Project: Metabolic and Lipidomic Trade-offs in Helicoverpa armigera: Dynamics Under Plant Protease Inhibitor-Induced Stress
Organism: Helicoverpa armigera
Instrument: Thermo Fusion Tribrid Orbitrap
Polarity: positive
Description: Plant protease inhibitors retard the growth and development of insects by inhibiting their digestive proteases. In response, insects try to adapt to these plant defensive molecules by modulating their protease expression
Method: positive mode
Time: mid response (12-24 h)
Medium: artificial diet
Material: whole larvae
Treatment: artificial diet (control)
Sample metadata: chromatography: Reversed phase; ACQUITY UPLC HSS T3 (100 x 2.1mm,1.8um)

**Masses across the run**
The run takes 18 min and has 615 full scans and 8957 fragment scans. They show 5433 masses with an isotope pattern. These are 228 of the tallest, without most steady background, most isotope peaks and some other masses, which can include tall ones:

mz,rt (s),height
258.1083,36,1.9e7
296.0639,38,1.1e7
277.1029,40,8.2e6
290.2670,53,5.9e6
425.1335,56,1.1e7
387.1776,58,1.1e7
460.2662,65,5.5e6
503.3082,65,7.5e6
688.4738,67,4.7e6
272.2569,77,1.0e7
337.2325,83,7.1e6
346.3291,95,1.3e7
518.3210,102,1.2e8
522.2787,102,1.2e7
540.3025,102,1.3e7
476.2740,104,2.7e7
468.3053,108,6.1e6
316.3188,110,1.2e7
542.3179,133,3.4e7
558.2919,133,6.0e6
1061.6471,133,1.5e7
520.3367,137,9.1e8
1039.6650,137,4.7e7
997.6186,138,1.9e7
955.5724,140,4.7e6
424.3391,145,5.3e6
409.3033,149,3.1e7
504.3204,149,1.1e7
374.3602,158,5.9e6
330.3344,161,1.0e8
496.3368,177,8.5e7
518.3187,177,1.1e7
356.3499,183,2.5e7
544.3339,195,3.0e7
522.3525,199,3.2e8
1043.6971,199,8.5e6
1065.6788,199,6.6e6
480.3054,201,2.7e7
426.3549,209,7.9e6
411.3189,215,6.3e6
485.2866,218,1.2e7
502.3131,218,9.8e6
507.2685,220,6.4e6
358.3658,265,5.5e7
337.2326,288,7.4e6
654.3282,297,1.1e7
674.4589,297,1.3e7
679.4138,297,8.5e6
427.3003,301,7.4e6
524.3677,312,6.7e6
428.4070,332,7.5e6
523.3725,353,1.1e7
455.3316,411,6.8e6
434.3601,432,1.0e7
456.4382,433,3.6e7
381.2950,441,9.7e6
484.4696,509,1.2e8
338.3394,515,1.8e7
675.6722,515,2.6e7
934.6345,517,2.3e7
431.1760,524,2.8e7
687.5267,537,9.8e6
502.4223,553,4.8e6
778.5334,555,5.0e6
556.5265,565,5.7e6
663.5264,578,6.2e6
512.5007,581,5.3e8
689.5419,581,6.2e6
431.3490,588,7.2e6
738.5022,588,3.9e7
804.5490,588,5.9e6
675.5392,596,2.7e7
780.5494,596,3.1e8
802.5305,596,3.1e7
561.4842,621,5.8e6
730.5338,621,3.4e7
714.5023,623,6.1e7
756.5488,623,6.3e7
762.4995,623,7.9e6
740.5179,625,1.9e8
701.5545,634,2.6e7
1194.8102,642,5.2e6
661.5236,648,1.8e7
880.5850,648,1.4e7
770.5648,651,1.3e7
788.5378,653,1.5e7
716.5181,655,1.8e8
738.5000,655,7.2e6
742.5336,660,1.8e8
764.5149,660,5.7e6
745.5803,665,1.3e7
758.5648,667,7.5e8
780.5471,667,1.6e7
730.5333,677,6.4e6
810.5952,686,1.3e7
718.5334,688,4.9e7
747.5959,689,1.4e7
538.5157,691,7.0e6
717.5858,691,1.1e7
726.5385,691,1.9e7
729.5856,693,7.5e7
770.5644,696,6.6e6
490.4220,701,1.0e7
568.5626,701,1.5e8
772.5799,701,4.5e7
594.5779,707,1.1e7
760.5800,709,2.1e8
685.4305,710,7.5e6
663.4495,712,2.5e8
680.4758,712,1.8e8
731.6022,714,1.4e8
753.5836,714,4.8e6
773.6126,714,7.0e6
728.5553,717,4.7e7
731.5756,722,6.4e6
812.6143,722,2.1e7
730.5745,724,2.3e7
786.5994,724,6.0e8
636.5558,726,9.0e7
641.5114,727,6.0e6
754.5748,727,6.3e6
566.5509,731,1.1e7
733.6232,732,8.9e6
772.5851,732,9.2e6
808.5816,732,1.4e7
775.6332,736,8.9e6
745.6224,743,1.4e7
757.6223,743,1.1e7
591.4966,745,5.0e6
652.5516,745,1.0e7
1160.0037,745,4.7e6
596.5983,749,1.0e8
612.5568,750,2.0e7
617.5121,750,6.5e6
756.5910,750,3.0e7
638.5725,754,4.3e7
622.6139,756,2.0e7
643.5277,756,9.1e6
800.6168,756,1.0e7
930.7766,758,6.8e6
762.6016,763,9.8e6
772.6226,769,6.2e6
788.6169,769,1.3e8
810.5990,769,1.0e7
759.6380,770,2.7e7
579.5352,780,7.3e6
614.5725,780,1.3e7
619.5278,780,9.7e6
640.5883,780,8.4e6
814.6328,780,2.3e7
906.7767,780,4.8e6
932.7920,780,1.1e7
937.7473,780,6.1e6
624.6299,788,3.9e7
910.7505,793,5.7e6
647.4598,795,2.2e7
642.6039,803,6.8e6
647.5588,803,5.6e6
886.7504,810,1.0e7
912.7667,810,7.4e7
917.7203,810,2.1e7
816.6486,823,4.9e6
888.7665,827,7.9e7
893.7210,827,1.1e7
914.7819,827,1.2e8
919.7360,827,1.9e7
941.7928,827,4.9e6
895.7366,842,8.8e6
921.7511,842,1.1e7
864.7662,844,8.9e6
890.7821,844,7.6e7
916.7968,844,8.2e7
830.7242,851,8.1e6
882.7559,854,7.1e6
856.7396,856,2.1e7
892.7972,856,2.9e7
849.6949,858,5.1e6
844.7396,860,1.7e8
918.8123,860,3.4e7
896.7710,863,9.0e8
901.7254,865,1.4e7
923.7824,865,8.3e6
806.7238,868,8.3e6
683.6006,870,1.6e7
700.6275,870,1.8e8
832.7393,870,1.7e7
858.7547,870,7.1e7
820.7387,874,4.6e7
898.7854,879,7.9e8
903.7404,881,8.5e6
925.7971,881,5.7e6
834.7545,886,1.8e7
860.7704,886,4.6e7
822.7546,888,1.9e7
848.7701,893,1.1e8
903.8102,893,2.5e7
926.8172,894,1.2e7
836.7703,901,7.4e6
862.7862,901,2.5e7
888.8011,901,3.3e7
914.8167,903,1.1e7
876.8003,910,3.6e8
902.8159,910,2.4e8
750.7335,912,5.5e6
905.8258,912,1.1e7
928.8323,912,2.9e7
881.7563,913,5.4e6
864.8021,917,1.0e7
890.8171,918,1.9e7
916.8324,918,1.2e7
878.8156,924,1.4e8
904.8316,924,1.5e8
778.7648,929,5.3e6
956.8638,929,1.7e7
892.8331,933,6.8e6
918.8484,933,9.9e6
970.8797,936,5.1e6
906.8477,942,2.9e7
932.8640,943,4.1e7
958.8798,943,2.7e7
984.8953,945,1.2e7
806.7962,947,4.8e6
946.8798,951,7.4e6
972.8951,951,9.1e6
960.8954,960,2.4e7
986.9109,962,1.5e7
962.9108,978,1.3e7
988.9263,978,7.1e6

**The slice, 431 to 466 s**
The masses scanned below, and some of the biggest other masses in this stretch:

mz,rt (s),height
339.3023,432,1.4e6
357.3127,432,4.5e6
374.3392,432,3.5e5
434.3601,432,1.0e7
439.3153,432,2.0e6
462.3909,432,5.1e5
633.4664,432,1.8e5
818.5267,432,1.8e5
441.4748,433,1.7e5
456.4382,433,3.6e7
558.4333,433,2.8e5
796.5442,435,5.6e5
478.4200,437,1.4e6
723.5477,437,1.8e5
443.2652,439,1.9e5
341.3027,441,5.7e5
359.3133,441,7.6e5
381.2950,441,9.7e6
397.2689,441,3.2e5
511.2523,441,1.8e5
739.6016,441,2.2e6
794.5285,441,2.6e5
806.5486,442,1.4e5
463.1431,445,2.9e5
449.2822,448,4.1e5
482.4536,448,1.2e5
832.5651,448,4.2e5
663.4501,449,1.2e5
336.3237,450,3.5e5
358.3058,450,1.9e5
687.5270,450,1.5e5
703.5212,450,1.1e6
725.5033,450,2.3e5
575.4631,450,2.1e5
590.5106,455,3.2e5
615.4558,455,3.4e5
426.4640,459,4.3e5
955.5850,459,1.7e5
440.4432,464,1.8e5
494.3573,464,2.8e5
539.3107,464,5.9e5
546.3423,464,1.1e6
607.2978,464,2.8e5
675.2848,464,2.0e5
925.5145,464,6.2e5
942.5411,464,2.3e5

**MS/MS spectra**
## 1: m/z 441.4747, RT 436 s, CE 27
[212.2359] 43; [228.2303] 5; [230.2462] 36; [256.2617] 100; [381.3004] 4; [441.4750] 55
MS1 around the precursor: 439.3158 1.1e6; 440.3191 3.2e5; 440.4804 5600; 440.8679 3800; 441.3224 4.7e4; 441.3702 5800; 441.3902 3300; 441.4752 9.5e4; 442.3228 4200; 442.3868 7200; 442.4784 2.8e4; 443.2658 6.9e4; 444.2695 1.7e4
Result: Ion C28H61N2O+, likely [M+H]+ of C28H60N2O; structure open. Estimated probability 0.82.
Structure candidates for C28H60N2O [M+H]+, most likely first:
CCCCCCCCCCCCNCCN(CCO)CCCCCCCCCCCC (in silico): 12%
not listed: 88%
Peak assignments:
m/z 212.2359 C14H30N+
m/z 228.2303 C14H30NO+
m/z 230.2462 C14H32NO+
m/z 256.2617 C16H34NO+
m/z 441.4750 precursor

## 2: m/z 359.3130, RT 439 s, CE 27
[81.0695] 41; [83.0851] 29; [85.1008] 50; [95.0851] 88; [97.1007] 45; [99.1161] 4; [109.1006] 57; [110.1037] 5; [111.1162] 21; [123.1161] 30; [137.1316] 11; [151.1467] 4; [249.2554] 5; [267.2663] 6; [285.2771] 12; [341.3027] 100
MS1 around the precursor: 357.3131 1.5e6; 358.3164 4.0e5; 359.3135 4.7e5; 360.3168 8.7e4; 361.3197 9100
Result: C21H42O4, [M+H]+: MG 18:0 or an isomer (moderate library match). The spectrum gives chain length, not branching or attachment site. Compound class: monoacylglycerol.
Peak assignments:
m/z 81.0695 C6H9+
m/z 83.0851 C6H11+
m/z 85.1008 C6H13+
m/z 95.0851 C7H11+
m/z 97.1007 C7H13+
m/z 99.1161 C7H15+
m/z 109.1006 C8H13+
m/z 111.1162 C8H15+
m/z 123.1161 C9H15+
m/z 137.1316 C10H17+
m/z 151.1467 C11H19+
m/z 249.2554 C18H33+
m/z 267.2663 C18H35O+ (loss of C3H8O3)
m/z 285.2771 C18H37O2+ (loss of C3H6O2)
m/z 341.3027 C21H41O3+ (loss of H2O)

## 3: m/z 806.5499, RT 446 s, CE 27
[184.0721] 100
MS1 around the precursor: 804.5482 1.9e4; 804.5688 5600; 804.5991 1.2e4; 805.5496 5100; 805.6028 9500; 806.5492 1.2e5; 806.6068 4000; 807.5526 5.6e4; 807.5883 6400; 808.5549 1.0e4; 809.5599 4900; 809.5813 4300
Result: Ion C42H81NO11P+, likely [M+H]+ of C42H80NO11P; structure open. Estimated probability 0.76. Class: Glycerophospholipids.
Peak assignments:
m/z 184.0721 C5H15NO4P+

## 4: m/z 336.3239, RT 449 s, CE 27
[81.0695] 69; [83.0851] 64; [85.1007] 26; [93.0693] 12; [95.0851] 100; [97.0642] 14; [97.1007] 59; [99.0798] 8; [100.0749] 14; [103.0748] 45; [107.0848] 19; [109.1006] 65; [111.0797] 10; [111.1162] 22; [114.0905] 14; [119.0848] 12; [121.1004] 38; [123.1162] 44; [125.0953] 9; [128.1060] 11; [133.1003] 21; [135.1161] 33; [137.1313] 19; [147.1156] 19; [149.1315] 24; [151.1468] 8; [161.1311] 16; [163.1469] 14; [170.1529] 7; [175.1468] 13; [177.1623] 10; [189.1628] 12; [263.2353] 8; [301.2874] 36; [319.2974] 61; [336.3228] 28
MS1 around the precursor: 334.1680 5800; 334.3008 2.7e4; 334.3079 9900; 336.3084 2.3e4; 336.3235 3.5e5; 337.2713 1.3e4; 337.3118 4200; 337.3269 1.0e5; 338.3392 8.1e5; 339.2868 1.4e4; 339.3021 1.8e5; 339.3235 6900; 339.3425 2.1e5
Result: Tentative composition C22H42NO+. Estimated probability 0.80.
Peak assignments:
m/z 81.0695 C6H9+
m/z 83.0851 C6H11+
m/z 85.1007 C6H13+
m/z 93.0693 C7H9+
m/z 95.0851 C7H11+
m/z 97.0642 C6H9O+
m/z 97.1007 C7H13+
m/z 99.0798 C6H11O+
m/z 100.0749 C5H10NO+
m/z 107.0848 C8H11+
m/z 109.1006 C8H13+
m/z 111.0797 C7H11O+
m/z 111.1162 C8H15+
m/z 114.0905 C6H12NO+
m/z 119.0848 C9H11+
m/z 121.1004 C9H13+
m/z 123.1162 C9H15+
m/z 125.0953 C8H13O+
m/z 128.1060 C7H14NO+
m/z 133.1003 C10H13+
m/z 135.1161 C10H15+
m/z 137.1313 C10H17+
m/z 147.1156 C11H15+
m/z 149.1315 C11H17+
m/z 151.1468 C11H19+
m/z 161.1311 C12H17+
m/z 163.1469 C12H19+
m/z 170.1529 C10H20NO+
m/z 175.1468 C13H19+
m/z 177.1623 C13H21+
m/z 263.2353 C18H31O+ (loss of C4H11N)
m/z 301.2874 C22H37+ (loss of H2O + NH3)
m/z 319.2974 C22H39O+ (loss of NH3)
m/z 336.3228 precursor

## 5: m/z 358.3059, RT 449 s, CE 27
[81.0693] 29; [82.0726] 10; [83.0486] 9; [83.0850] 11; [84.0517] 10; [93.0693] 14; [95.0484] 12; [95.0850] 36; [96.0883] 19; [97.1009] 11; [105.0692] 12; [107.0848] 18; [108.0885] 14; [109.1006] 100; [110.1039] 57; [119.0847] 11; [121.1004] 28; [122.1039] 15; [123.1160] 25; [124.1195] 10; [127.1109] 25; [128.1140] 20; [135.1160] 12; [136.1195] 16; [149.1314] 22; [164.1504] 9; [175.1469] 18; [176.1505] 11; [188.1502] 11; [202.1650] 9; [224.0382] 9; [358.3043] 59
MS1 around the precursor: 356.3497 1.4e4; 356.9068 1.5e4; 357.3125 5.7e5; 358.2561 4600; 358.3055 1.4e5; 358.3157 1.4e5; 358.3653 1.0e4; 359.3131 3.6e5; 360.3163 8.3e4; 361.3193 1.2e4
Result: Tentative composition C22H41NNaO+. Another ion of the same compound would help confirm this. Estimated probability 0.78. The spectrum may be mixed.
Peak assignments:
m/z 81.0693 C6H9+
m/z 83.0486 C5H7O+
m/z 83.0850 C6H11+
m/z 93.0693 C7H9+
m/z 95.0484 C6H7O+
m/z 95.0850 C7H11+
m/z 97.1009 C7H13+
m/z 105.0692 C8H9+
m/z 107.0848 C8H11+
m/z 109.1006 C8H13+
m/z 119.0847 C9H11+
m/z 121.1004 C9H13+
m/z 123.1160 C9H15+
m/z 127.1109 C8H15O+
m/z 135.1160 C10H15+
m/z 149.1314 C11H17+
m/z 175.1469 C13H19+
m/z 358.3043 precursor

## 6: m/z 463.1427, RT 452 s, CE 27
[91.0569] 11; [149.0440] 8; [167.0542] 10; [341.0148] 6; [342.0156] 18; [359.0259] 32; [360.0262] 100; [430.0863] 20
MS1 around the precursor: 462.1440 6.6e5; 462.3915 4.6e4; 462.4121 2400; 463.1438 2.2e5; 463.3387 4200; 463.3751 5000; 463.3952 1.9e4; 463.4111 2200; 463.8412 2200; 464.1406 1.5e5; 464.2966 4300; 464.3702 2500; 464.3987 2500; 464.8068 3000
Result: Reads as siloxane background ion. This scan alone may not settle the call. Estimated probability 0.93.

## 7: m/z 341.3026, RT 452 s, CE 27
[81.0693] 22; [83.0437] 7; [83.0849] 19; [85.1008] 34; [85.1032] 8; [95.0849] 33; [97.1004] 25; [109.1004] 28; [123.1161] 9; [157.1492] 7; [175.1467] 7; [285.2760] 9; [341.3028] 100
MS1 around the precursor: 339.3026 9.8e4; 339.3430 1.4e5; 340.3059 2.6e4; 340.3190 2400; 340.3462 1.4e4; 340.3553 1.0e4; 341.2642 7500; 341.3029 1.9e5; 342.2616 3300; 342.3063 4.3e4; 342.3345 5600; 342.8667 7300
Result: This mass peaks at the same time as that of scan 2, and the two masses fit one molecule, C21H42O4, as [M+H]+ there and [M+H-H2O]+ here. Likely the lipid MG 18:0 (C21H42O4, [M+H-H2O]+). Estimated probability 0.70.
Peak assignments:
m/z 81.0693 C6H9+
m/z 83.0849 C6H11+
m/z 85.1008 C6H13+
m/z 95.0849 C7H11+
m/z 97.1004 C7H13+
m/z 109.1004 C8H13+
m/z 123.1161 C9H15+
m/z 175.1467 C13H19+
m/z 285.2760 C18H37O2+ (loss of C3H4O)
m/z 341.3028 precursor

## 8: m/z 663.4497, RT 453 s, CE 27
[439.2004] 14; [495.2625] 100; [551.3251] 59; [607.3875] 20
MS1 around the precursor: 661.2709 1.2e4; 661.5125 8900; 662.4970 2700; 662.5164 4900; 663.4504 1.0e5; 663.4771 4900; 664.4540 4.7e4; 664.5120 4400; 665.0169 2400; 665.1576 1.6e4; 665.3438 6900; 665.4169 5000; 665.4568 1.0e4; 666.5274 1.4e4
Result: Likely Tris(2,4-di-tert-butylphenyl)phosphate, CC(C)(C)c1ccc(OP(=O)(Oc2ccc(C(C)(C)C)cc2C(C)(C)C)Oc2ccc(C(C)(C)C)cc2C(C)(C)C)c(C(C)(C)C)c1 or a close isomer (C42H63O4P, [M+H]+). Estimated probability 0.75. Class: Organic phosphoric acids and derivatives.
Structure candidates for C42H63O4P [M+H]+, most likely first:
Tris(2,4-di-tert-butylphenyl)phosphate, CC(C)(C)c1ccc(OP(=O)(Oc2ccc(C(C)(C)C)cc2C(C)(C)C)Oc2ccc(C(C)(C)C)cc2C(C)(C)C)c(C(C)(C)C)c1: 40%
tris(3,5-ditert-butylphenyl) phosphate, CC(C)(C)c1cc(OP(=O)(Oc2cc(C(C)(C)C)cc(C(C)(C)C)c2)Oc2cc(C(C)(C)C)cc(C(C)(C)C)c2)cc(C(C)(C)C)c1: 4%
not listed: 56%
Peak assignments:
m/z 439.2004 C26H32O4P+
m/z 495.2625 C30H40O4P+
m/z 551.3251 C34H48O4P+
m/z 607.3875 C38H56O4P+ (loss of C4H8)

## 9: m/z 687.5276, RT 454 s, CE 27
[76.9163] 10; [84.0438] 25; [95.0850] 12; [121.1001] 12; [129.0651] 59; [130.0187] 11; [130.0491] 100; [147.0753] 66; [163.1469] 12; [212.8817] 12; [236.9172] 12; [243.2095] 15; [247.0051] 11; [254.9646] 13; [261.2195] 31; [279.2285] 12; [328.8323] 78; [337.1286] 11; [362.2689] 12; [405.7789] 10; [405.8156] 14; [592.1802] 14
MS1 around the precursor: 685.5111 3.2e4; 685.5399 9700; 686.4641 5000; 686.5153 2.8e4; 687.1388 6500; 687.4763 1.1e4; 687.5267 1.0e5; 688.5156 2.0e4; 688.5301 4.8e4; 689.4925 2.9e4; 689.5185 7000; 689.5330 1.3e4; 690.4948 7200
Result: Tentatively CCCCCC=CCC=CCCCCCCCC(=O)OC(C)CCCC=CCC=CCCCCCCCC(=O)NC(CCC(N)=O)C(=O)O or a related isomer (C41H70N2O6, [M+H]+). Estimated probability 0.52. Class: Carboxylic acids and derivatives. This scan alone may not settle the call.
Structure candidates for C41H70N2O6 [M+H]+, most likely first:
CCCCCC=CCC=CCCCCCCCC(=O)OC(C)CCCC=CCC=CCCCCCCCC(=O)NC(CCC(N)=O)C(=O)O: 34%
CCCCCC=CCC=CCCCCCCCC(=O)OC(C=CCC=CCCCCC)CCCCCCC(=O)NC(CCC(N)=O)C(=O)O (in silico): 3%
not listed: 63%
Peak assignments:
m/z 84.0438 C4H6NO+
m/z 95.0850 C7H11+
m/z 121.1001 C9H13+
m/z 129.0651 C5H9N2O2+
m/z 130.0491 C5H8NO3+
m/z 147.0753 C5H11N2O3+
m/z 163.1469 C12H19+
m/z 243.2095 C18H27+
m/z 261.2195 C18H29O+
m/z 362.2689 C22H36NO3+

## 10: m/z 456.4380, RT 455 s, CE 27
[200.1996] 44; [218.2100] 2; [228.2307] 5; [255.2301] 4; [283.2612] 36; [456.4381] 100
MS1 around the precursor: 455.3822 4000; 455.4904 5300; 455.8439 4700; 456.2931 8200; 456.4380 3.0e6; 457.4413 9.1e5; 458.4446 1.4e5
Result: Formula candidates: C28H58NO3+, score 0.82. Top candidate: [M+H]+ of C28H57NO3. Under C28H58NO3+: fragment formulas: 283.2612 C18H35O2+, 255.2301 C16H31O2+, 228.2307 C14H30NO+, 218.2100 C12H28NO2+, 200.1996 C12H26NO+. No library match.

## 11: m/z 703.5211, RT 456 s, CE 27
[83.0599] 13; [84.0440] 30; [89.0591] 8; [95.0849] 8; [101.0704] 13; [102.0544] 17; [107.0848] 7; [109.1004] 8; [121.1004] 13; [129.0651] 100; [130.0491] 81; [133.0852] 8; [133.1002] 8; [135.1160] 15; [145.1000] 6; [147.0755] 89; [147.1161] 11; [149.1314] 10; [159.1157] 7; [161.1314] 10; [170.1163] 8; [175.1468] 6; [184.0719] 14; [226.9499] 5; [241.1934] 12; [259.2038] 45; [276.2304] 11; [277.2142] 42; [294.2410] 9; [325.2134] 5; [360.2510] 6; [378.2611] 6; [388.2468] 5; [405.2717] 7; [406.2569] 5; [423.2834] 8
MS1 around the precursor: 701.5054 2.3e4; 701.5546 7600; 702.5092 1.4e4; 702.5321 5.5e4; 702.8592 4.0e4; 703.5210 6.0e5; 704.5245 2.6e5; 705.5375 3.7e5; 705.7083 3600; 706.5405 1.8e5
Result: Tentative composition C41H71N2O7+. Another ion of the same compound would help confirm this. Estimated probability 0.57.
Peak assignments:
m/z 83.0599 C4H7N2+
m/z 84.0440 C4H6NO+
m/z 95.0849 C7H11+
m/z 101.0704 C4H9N2O+
m/z 102.0544 C4H8NO2+
m/z 107.0848 C8H11+
m/z 109.1004 C8H13+
m/z 121.1004 C9H13+
m/z 129.0651 C5H9N2O2+
m/z 130.0491 C5H8NO3+
m/z 133.1002 C10H13+
m/z 135.1160 C10H15+
m/z 145.1000 C11H13+
m/z 147.0755 C5H11N2O3+
m/z 147.1161 C11H15+
m/z 149.1314 C11H17+
m/z 159.1157 C12H15+
m/z 161.1314 C12H17+
m/z 170.1163 C9H16NO2+
m/z 175.1468 C13H19+
m/z 241.1934 C18H25+
m/z 259.2038 C18H27O+
m/z 276.2304 C18H30NO+
m/z 277.2142 C18H29O2+
m/z 294.2410 C18H32NO2+
m/z 360.2510 C22H34NO3+
m/z 378.2611 C22H36NO4+
m/z 388.2468 C23H34NO4+
m/z 405.2717 C23H37N2O4+
m/z 406.2569 C23H36NO5+
m/z 423.2834 C23H39N2O5+

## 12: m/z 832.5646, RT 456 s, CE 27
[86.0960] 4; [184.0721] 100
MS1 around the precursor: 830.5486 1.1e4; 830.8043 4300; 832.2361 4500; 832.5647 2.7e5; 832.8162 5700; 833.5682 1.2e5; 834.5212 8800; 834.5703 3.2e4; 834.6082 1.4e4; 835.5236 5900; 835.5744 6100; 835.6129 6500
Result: Tentative composition C44H83NO11P+. Estimated probability 0.72. Class: Glycerophospholipids.
Peak assignments:
m/z 86.0960 C5H12N+
m/z 184.0721 C5H15NO4P+

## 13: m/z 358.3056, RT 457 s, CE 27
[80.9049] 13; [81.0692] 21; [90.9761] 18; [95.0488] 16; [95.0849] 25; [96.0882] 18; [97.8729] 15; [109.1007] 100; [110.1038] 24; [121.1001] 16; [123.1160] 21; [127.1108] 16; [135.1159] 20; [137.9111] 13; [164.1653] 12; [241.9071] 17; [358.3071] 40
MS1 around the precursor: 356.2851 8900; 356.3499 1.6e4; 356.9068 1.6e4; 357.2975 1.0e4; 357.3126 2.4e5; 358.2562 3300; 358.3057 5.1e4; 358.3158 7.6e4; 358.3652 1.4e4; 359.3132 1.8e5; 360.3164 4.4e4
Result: Tentatively the lipid FA 22:2 amide (C22H41NO, [M+Na]+). Another ion of the same compound would help confirm this. Estimated probability 0.55. The spectrum may be mixed.
Peak assignments:
m/z 81.0692 C6H9+
m/z 95.0488 C6H7O+
m/z 95.0849 C7H11+
m/z 109.1007 C8H13+
m/z 121.1001 C9H13+
m/z 123.1160 C9H15+
m/z 127.1108 C8H15O+
m/z 135.1159 C10H15+
m/z 358.3071 precursor

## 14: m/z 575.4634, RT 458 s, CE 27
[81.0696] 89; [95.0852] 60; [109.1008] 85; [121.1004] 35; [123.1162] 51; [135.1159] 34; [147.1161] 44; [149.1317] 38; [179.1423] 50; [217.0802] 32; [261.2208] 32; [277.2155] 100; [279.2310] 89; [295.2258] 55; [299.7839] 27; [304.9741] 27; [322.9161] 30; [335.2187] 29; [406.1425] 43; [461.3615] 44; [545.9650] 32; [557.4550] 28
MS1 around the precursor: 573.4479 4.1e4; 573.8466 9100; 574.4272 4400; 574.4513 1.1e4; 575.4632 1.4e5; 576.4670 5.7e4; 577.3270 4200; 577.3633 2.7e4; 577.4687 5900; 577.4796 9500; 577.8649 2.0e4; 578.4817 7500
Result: Tentative composition C36H63O5+. Estimated probability 0.69.
Peak assignments:
m/z 81.0696 C6H9+
m/z 95.0852 C7H11+
m/z 109.1008 C8H13+
m/z 121.1004 C9H13+
m/z 123.1162 C9H15+
m/z 135.1159 C10H15+
m/z 147.1161 C11H15+
m/z 149.1317 C11H17+
m/z 179.1423 C12H19O+
m/z 261.2208 C18H29O+
m/z 277.2155 C18H29O2+
m/z 279.2310 C18H31O2+
m/z 295.2258 C18H31O3+
m/z 335.2187 C20H31O4+
m/z 461.3615 C29H49O4+
m/z 557.4550 C36H61O4+ (loss of H2O)

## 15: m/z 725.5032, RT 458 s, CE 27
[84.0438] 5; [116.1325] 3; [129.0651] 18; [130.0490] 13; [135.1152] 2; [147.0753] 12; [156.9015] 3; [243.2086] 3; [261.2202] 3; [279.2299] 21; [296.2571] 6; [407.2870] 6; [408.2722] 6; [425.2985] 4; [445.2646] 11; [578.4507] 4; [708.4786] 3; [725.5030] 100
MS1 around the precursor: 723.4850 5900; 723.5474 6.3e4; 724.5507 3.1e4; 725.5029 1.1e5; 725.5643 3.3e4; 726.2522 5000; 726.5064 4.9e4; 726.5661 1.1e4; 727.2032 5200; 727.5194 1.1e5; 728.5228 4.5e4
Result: Ion C41H70N2NaO7+, likely [M+Na]+ of C41H70N2O7; structure open. This scan alone may not settle the call. Estimated probability 0.72.
Peak assignments:
m/z 84.0438 C4H6NO+
m/z 130.0490 C5H8NO3+
m/z 708.4786 C41H67NNaO7+ (loss of NH3)
m/z 725.5030 precursor

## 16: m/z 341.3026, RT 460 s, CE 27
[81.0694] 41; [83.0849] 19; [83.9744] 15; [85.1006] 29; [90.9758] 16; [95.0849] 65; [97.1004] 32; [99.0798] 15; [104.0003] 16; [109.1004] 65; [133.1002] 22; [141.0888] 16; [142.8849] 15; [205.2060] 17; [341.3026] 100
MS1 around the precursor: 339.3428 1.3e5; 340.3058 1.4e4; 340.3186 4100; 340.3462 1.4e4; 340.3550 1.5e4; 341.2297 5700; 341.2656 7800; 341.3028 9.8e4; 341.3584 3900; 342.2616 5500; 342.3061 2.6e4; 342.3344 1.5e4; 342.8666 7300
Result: This mass peaks at the same time as that of scan 2, and the two masses fit one molecule, C21H42O4, as [M+H]+ there and [M+H-H2O]+ here. Tentatively the lipid MG 18:0 (C21H42O4, [M+H-H2O]+). Estimated probability 0.58.
Peak assignments:
m/z 81.0694 C6H9+
m/z 83.0849 C6H11+
m/z 85.1006 C6H13+
m/z 95.0849 C7H11+
m/z 97.1004 C7H13+
m/z 99.0798 C6H11O+
m/z 109.1004 C8H13+
m/z 133.1002 C10H13+
m/z 141.0888 C8H13O2+
m/z 341.3026 precursor

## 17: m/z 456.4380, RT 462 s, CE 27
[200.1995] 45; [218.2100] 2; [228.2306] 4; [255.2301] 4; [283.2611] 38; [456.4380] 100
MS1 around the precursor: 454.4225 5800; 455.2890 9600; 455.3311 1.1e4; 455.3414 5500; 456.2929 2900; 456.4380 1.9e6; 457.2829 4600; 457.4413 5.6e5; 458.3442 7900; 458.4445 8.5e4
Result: Formula candidates: C28H58NO3+, score 0.67. Top candidate: [M+H]+ of C28H57NO3. Under C28H58NO3+: assigned product ions: 283.2611 C18H35O2+, 255.2301 C16H31O2+, 228.2306 C14H30NO+, 218.2100 C12H28NO2+, 200.1995 C12H26NO+. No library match.

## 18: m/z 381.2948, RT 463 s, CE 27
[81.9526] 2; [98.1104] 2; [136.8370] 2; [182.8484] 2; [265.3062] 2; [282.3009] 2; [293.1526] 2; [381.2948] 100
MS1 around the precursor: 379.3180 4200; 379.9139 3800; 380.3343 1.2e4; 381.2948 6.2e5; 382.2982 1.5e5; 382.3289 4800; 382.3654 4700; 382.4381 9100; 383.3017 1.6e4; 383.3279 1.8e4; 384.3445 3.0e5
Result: This mass peaks at the same time as that of scan 2, and together they fit one molecule, C21H42O4, as [M+H]+ there and [M+Na]+ here. The ion is then C21H42NaO4+.

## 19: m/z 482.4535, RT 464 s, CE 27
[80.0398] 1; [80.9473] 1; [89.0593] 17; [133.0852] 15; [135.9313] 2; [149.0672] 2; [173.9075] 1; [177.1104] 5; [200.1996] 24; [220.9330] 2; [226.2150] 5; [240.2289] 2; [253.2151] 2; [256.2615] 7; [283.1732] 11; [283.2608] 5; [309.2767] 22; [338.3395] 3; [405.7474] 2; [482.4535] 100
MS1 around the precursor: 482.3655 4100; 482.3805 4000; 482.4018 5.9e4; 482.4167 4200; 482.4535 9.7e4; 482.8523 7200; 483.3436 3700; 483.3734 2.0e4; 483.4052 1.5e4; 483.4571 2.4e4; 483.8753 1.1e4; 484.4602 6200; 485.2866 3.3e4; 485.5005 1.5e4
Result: Tentative composition C30H60NO3+. Estimated probability 0.67.
Peak assignments:
m/z 200.1996 C12H26NO+
m/z 226.2150 C14H28NO+
m/z 240.2289 C15H30NO+
m/z 253.2151 C16H29O2+
m/z 256.2615 C16H34NO+
m/z 283.2608 C18H35O2+
m/z 309.2767 C20H37O2+
m/z 338.3395 C22H44NO+
m/z 482.4535 precursor

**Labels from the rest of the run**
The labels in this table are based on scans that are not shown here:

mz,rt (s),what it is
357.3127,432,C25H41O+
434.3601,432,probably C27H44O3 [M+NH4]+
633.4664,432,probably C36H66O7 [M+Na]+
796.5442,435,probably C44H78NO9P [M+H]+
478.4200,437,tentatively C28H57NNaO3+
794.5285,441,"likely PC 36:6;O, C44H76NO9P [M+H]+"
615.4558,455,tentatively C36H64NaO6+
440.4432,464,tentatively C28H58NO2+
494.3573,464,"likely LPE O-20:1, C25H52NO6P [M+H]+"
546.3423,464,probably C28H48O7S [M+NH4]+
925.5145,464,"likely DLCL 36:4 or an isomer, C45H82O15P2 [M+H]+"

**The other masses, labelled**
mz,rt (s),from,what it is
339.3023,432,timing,probably [M+H-H2O]+ of the molecule that gives 357.3127 (C25H40O)
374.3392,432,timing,probably [M+NH4]+ of the molecule that gives 357.3127 (C25H40O)
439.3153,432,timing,probably [M+Na]+ of the molecule that gives 434.3601 (C27H44O3)
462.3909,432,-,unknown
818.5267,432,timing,probably [M+Na]+ of the molecule that gives 796.5442 (C44H78NO9P)
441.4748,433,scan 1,probably C28H60N2O [M+H]+
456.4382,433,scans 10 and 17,unknown
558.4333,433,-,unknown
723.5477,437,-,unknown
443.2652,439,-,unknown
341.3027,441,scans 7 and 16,"likely MG 18:0, C21H42O4 [M+H-H2O]+"
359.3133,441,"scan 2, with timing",probably [M+H]+ of the molecule that gives 341.3027 (likely MG 18:0)
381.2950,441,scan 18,"tentatively C21H42NaO4+, which with 397.2689 fits [M+Na]+ of C21H42O4"
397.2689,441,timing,probably [M+K]+ of the molecule that gives 381.2950 (tentatively C21H42O4)
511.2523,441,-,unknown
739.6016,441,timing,probably [2M+Na]+ of the molecule that gives 341.3027 (likely MG 18:0)
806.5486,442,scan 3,probably C42H80NO11P [M+H]+
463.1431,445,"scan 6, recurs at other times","probably a siloxane background ion (perhaps background, or a peak's tail)"
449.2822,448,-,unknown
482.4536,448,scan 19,tentatively C30H60NO3+
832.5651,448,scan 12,tentatively C44H83NO11P+
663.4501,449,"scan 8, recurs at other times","likely Tris(2,4-di-tert-butylphenyl)phosphate or an isomer, C42H63O4P [M+H]+, usually a lab contaminant (perhaps background, or a peak's tail)"
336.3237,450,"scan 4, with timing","probably [M+H]+ of the molecule that gives 358.3058 (tentatively FA 22:2 amide), usually a lab contaminant"
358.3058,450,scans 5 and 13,"tentatively FA 22:2 amide, C22H41NO [M+Na]+ (the spectrum may be mixed), usually a lab contaminant"
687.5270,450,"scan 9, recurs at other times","tentatively CCCCCC=CCC=CCCCCCCCC(=O)OC(C)CCCC=CCC=CCCCCCCCC(=O)NC(CCC(N)=O)C(=O)O or an isomer, C41H70N2O6 [M+H]+ (perhaps background, or a peak's tail)"
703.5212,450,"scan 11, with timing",probably [M+H]+ of the molecule that gives 725.5033 (C41H70N2O7)
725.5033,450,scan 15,probably C41H70N2O7 [M+Na]+
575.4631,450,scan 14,tentatively C36H63O5+
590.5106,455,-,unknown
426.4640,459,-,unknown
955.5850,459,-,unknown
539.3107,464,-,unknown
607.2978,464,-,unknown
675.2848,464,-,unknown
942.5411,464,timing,probably [M+NH4]+ of the molecule that gives 925.5145 (likely DLCL 36:4 or an isomer)

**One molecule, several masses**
- At 432 s, 2 masses probably come from one molecule, C27H44O3: 434.3601 [M+NH4]+ and 439.3153 [M+Na]+.
- At 432 s, 3 masses probably come from one molecule, C25H40O: 357.3127 [M+H]+, 374.3392 [M+NH4]+ and 339.3023 [M+H-H2O]+.
- At 435 s, 2 masses probably come from one molecule, C44H78NO9P: 796.5442 [M+H]+ and 818.5267 [M+Na]+.
- At 441 s, 3 masses probably come from one molecule, likely MG 18:0 (C21H42O4): 341.3027 [M+H-H2O]+, 359.3133 [M+H]+ and 739.6016 [2M+Na]+.
- At 441 s, 2 masses probably come from one molecule, C21H42O4: 381.2950 [M+Na]+ and 397.2689 [M+K]+.
- At 450 s, 2 masses probably come from one molecule, tentatively FA 22:2 amide (C22H41NO), usually a lab contaminant: 358.3058 [M+Na]+ and 336.3237 [M+H]+.
- At 450 s, 2 masses probably come from one molecule, C41H70N2O7: 725.5033 [M+Na]+ and 703.5212 [M+H]+.
- At 464 s, 2 masses probably come from one molecule, likely DLCL 36:4 or an isomer (C45H82O15P2): 925.5145 [M+H]+ and 942.5411 [M+NH4]+.